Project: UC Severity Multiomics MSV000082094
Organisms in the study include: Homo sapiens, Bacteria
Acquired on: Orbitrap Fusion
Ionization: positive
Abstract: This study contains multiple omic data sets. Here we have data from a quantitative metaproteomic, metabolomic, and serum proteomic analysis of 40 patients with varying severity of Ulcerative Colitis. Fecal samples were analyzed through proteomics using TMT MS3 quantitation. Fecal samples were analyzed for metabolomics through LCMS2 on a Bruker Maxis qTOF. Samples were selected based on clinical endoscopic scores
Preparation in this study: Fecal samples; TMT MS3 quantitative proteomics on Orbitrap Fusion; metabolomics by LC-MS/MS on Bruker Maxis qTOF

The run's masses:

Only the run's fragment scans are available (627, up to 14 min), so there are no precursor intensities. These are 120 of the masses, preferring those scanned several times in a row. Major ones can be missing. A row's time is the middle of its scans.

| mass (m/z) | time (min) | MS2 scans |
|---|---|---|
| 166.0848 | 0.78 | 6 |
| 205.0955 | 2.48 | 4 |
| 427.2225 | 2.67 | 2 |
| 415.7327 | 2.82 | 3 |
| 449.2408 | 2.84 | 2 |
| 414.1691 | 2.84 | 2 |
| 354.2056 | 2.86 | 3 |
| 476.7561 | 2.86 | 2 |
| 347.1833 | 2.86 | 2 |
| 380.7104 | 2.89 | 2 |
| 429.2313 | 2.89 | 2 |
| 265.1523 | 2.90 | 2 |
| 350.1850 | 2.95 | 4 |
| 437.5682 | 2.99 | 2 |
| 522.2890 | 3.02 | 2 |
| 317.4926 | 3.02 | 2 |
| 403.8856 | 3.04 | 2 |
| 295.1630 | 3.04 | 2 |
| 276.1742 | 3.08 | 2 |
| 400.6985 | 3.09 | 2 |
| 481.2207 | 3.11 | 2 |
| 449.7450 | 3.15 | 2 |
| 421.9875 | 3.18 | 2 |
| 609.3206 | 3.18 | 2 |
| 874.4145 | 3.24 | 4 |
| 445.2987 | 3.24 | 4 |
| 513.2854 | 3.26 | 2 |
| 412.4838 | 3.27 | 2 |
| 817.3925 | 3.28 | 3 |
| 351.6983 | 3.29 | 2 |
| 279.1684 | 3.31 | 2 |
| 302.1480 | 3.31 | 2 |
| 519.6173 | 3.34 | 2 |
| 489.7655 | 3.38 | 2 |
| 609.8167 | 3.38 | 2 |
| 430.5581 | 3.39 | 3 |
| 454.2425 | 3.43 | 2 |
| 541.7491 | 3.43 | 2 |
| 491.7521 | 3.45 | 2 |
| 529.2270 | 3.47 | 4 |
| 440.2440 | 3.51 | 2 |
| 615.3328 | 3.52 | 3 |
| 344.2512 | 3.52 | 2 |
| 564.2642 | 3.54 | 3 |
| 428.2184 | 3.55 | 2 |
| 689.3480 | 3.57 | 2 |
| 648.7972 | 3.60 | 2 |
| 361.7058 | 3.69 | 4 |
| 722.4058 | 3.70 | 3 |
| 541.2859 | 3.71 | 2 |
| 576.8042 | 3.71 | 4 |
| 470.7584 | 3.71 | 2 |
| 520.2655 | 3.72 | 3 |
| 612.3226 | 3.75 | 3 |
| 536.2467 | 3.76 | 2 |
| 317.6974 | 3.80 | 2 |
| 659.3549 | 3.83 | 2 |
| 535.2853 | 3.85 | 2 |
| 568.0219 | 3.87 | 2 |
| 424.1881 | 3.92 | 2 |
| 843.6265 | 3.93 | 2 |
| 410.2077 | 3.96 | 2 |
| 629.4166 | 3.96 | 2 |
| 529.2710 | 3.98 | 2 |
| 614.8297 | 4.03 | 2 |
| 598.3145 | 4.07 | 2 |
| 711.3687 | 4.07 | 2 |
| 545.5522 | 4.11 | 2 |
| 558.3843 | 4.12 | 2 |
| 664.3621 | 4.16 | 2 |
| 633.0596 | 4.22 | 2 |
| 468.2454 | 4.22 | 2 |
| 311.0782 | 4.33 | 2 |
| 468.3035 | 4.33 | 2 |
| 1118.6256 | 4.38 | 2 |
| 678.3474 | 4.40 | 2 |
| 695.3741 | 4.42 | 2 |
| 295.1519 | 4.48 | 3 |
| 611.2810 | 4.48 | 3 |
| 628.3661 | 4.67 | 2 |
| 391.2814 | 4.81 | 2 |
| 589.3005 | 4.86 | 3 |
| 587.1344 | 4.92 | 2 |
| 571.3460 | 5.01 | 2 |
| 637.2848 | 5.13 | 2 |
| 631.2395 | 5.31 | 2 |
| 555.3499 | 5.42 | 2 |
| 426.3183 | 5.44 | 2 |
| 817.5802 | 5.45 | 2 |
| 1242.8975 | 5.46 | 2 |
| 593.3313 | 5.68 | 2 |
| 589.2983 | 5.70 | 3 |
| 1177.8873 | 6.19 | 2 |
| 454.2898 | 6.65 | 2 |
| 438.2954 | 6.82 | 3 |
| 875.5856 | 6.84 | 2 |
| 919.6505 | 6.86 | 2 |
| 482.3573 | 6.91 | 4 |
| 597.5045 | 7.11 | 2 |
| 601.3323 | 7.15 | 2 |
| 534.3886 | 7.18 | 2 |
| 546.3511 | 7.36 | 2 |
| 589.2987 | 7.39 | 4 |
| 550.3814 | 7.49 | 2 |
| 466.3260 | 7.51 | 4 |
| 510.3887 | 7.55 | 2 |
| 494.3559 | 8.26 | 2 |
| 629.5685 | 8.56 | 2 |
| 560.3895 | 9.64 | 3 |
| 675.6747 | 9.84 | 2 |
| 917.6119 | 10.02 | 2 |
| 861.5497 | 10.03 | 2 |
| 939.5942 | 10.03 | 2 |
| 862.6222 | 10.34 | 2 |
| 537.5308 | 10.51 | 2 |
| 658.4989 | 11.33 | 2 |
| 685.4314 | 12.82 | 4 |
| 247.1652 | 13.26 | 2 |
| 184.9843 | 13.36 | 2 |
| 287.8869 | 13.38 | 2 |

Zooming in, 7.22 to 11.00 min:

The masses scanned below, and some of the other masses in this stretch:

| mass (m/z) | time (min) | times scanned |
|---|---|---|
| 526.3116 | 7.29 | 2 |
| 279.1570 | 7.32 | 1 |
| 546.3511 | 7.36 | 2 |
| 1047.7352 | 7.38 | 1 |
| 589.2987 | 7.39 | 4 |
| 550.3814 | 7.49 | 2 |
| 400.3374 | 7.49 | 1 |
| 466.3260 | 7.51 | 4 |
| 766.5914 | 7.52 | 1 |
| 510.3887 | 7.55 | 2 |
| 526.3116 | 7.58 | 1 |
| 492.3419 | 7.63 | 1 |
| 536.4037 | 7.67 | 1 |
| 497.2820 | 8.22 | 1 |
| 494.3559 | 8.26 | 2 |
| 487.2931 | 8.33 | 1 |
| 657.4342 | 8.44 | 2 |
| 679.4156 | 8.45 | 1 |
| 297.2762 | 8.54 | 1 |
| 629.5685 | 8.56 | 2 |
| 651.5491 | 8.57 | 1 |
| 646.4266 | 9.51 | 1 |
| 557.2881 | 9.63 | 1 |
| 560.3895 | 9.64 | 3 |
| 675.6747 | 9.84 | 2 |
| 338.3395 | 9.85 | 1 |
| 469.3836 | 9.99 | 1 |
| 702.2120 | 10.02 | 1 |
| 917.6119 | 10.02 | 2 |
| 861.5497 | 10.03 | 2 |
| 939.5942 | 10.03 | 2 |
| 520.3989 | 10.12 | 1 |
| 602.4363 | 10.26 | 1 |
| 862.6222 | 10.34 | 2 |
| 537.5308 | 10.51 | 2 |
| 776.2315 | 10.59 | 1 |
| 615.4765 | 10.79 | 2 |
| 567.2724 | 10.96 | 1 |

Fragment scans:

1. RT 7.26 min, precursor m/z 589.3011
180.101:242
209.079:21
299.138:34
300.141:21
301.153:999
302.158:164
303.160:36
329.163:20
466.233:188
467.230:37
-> Fragments: 301.153 C17H21N2O3+, 180.101 C10H14NO2+. Likely formula C33H40N4O6 ([M+H]+, ion C33H41N4O6+). (p = 0.93) Class: Tetrapyrroles and derivatives.

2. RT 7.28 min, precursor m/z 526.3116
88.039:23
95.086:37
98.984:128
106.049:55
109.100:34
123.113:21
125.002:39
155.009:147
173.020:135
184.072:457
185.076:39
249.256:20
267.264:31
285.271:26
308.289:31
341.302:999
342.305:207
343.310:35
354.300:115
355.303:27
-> Peaks explained: 354.300 C21H40NO3+, 341.302 C21H41O3+, 184.072 C5H15NO4P+, 173.020 C3H10O6P+, 155.009 C3H8O5P+, 98.984 H4O4P+. Tentatively the lipid LPS 18:0 (C24H48NO9P, [M+H]+). (p = 0.57)

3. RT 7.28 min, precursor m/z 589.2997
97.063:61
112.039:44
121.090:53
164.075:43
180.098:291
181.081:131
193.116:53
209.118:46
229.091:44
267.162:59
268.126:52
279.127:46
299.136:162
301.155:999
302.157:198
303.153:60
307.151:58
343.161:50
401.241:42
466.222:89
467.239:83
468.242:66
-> Best ion formula, uncertain: C33H41N4O6+. This scan alone may not settle the call. (p = 0.72).
Candidates for C33H40N4O6 [M+H]+, with the chance of each: C=CC1=C(C)C(Cc2[nH]c(Cc3[nH]c(CC4NC(=O)C(C)=C4C=C)c(C)c3CCC(=O)O)c(CCC(=O)O)c2C)NC1=O, p=14% | something else, p=86%

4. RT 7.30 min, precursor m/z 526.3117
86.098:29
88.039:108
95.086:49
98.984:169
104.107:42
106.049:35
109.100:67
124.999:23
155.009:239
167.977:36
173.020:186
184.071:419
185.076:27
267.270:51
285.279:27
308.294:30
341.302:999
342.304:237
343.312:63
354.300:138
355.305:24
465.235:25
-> Fragments: 354.300 C21H40NO3+, 341.302 C21H41O3+, 184.071 C5H15NO4P+, 173.020 C3H10O6P+, 155.009 C3H8O5P+, 98.984 H4O4P+. Tentatively the lipid LPS 18:0 (C24H48NO9P, [M+H]+). (p = 0.56)

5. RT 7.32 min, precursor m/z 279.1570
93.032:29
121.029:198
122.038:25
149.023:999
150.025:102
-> Peaks explained: 149.023 C8H5O3+, 121.029 C7H5O2+. [M+H]+ of C16H22O4; a weak lead is Dibutyl phthalate, CCCCOC(=O)c1ccccc1C(=O)OCCCC or something close to it. (p = 0.52) Class: Benzene and substituted derivatives.

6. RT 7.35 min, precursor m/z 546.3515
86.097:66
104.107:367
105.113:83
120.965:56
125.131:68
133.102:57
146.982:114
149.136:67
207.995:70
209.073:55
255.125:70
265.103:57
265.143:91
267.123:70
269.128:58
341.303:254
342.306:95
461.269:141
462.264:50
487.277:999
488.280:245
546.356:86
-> Precursor loses C3H9N to 487.277. Peaks explained: 487.277 C23H45NaO7P+, 341.303 C21H41O3+, 146.982 C2H5NaO4P+, 104.107 C5H14NO+. Tentatively the lipid LPC 18:0 (C26H54NO7P, [M+Na]+). (p = 0.58)

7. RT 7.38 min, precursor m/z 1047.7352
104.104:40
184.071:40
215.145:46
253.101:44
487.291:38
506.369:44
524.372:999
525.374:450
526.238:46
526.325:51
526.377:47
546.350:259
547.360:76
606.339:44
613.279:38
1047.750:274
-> Elutes with scan 6, and the two masses fit one molecule, C26H54NO7P, as [M+Na]+ there and [2M+H]+ here. That would make the ion C52H109N2O14P2+.

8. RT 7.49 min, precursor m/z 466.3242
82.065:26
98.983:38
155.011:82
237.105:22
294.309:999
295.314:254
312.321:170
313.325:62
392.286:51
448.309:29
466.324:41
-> The ion is C23H49NO6P+. This scan alone may not settle the call.

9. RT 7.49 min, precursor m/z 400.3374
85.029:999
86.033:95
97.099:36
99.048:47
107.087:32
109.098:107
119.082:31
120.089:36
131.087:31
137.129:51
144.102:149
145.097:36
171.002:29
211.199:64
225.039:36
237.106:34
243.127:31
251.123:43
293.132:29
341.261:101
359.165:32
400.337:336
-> The ion is C23H46NO4+. This scan alone may not settle the call. (p = 0.97)

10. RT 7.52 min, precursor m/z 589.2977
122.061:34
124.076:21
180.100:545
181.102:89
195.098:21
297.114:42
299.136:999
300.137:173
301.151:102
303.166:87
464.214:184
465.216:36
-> [M+H]+ of C33H40N4O6; a weak lead is C=CC1=C(C)C(Cc2[nH]c(Cc3[nH]c(C=C4NC(=O)C(C)=C4CC)c(C)c3CCC(=O)O)c(CCC(=O)O)c2C)NC1=O or something close to it. (p = 0.51) Class: Tetrapyrroles and derivatives.

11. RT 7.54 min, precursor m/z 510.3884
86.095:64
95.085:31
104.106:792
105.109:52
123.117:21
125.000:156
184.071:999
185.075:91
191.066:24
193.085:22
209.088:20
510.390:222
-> Peaks explained: 184.071 C5H15NO4P+, 125.000 C2H6O4P+, 104.106 C5H14NO+, 86.095 C5H12N+. Likely the lipid LPC O-18:0 (C26H56NO6P, [M+H]+). (p = 0.76)

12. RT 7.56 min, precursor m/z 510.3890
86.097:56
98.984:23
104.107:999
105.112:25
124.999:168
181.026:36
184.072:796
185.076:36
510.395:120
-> Peaks explained: 184.072 C5H15NO4P+, 124.999 C2H6O4P+, 104.107 C5H14NO+, 86.097 C5H12N+. Likely the lipid LPC O-18:0 (C26H56NO6P, [M+H]+). (p = 0.77)

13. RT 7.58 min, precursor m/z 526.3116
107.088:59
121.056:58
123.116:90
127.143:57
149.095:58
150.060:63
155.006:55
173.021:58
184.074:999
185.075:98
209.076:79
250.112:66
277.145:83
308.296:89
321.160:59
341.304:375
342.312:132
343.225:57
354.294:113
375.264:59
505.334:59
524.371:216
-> Fragment formulas: 341.304 C21H41O3+, 123.116 C9H15+. Tentatively the lipid LPS 18:0 (C24H48NO9P, [M+H]+). (p = 0.53)

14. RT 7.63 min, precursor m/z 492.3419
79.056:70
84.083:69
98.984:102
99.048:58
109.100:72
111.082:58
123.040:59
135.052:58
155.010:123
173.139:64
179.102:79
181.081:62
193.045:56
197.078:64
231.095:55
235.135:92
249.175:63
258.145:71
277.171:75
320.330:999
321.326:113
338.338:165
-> Fragments: 338.338 C22H44NO+, 320.330 C22H42N+, 155.010 C3H8O5P+, 98.984 H4O4P+. Best ion formula, uncertain: C25H51NO6P+. (p = 0.79)

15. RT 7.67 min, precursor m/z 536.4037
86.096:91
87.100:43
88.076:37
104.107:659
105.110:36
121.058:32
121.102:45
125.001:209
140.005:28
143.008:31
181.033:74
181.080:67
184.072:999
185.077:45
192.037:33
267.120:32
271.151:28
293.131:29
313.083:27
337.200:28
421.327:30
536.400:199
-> Peaks explained: 184.072 C5H15NO4P+, 104.107 C5H14NO+, 86.096 C5H12N+. Tentatively the lipid LPC O-20:1 (C28H58NO6P, [M+H]+). (p = 0.54)

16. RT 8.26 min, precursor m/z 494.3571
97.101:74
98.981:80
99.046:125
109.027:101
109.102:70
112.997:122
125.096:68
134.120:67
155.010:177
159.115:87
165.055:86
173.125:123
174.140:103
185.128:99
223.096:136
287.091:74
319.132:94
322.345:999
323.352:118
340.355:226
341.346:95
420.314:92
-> Fragments: 340.355 C22H46NO+, 322.345 C22H44N+. Tentatively the lipid LPE O-20:1 (C25H52NO6P, [M+H]+). (p = 0.66)

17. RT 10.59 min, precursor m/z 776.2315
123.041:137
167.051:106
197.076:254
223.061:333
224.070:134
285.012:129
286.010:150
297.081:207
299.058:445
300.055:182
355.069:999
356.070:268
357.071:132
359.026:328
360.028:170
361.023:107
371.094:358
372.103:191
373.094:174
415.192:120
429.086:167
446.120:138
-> Reads as siloxane background ion. (p = 0.95)

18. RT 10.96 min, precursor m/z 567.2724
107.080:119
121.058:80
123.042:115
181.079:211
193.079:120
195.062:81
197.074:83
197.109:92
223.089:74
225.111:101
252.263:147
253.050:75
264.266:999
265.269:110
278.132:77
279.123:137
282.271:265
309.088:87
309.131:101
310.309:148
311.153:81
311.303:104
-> Low-mass fragments fit 107.080 C3H11N2O2+.

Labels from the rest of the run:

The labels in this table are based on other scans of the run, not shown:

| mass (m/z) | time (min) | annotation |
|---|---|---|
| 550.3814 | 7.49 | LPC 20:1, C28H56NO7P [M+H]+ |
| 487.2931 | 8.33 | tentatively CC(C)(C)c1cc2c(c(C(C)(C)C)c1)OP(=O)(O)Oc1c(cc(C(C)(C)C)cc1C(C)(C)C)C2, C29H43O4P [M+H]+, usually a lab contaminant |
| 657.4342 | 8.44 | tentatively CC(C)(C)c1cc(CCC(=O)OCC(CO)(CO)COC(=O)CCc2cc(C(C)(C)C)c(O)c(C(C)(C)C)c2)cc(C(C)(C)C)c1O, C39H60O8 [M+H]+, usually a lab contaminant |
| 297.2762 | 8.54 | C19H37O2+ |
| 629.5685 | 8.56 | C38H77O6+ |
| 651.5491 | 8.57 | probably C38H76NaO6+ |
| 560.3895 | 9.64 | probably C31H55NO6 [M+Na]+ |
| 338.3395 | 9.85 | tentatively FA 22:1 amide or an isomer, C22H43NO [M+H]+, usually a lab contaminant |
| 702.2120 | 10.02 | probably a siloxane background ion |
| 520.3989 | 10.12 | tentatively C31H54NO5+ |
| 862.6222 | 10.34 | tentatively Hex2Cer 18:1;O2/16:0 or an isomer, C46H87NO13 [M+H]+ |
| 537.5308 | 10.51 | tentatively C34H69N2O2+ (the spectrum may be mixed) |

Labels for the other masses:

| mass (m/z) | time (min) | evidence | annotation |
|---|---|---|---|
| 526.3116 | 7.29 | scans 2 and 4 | tentatively LPS 18:0, C24H48NO9P [M+H]+ |
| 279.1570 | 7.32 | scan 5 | tentatively Dibutyl phthalate or an isomer, C16H22O4 [M+H]+, usually a lab contaminant |
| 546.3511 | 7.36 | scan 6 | tentatively LPC 18:0, C26H54NO7P [M+Na]+ |
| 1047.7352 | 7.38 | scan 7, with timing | probably [2M+H]+ of the molecule that gives 546.3511 (tentatively LPC 18:0) |
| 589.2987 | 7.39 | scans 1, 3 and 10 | tentatively C=CC1=C(C)C(Cc2[nH]c(Cc3[nH]c(C=C4NC(=O)C(C)=C4CC)c(C)c3CCC(=O)O)c(CCC(=O)O)c2C)NC1=O or an isomer, C33H40N4O6 [M+H]+ |
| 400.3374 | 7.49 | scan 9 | probably C23H46NO4+ |
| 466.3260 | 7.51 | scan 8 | probably C23H49NO6P+ |
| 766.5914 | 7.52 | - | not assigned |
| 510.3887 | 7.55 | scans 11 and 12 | likely LPC O-18:0, C26H56NO6P [M+H]+ |
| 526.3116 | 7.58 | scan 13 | tentatively LPS 18:0, C24H48NO9P [M+H]+ |
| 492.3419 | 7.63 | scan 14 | tentatively C25H51NO6P+ |
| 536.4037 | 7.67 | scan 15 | tentatively LPC O-20:1, C28H58NO6P [M+H]+ |
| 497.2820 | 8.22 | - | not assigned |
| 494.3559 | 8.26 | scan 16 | tentatively LPE O-20:1, C25H52NO6P [M+H]+ |
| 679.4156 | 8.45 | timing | probably [M+Na]+ of the molecule that gives 657.4342 (C39H60O8), usually a lab contaminant |
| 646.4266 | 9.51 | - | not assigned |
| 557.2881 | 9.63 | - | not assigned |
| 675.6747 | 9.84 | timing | probably [2M+H]+ of the molecule that gives 338.3395 (tentatively FA 22:1 amide or an isomer), usually a lab contaminant |
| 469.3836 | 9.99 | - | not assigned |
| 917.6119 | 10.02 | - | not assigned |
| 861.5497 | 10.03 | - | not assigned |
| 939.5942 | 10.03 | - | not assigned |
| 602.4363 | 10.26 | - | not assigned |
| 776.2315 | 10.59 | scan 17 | probably a siloxane background ion |
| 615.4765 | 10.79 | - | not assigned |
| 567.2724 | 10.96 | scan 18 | not assigned |

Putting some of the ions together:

- At 7.36 min, 2 masses probably come from one molecule, tentatively LPC 18:0 (C26H54NO7P): 546.3511 [M+Na]+ and 1047.7352 [2M+H]+.
- At 8.44 min, 2 masses probably come from one molecule, tentatively CC(C)(C)c1cc(CCC(=O)OCC(CO)(CO)COC(=O)CCc2cc(C(C)(C)C)c(O)c(C(C)(C)C)c2)cc(C(C)(C)C)c1O (C39H60O8), usually a lab contaminant: 657.4342 [M+H]+ and 679.4156 [M+Na]+.
- At 9.85 min, 2 masses probably come from one molecule, tentatively FA 22:1 amide or an isomer (C22H43NO), usually a lab contaminant: 338.3395 [M+H]+ and 675.6747 [2M+H]+.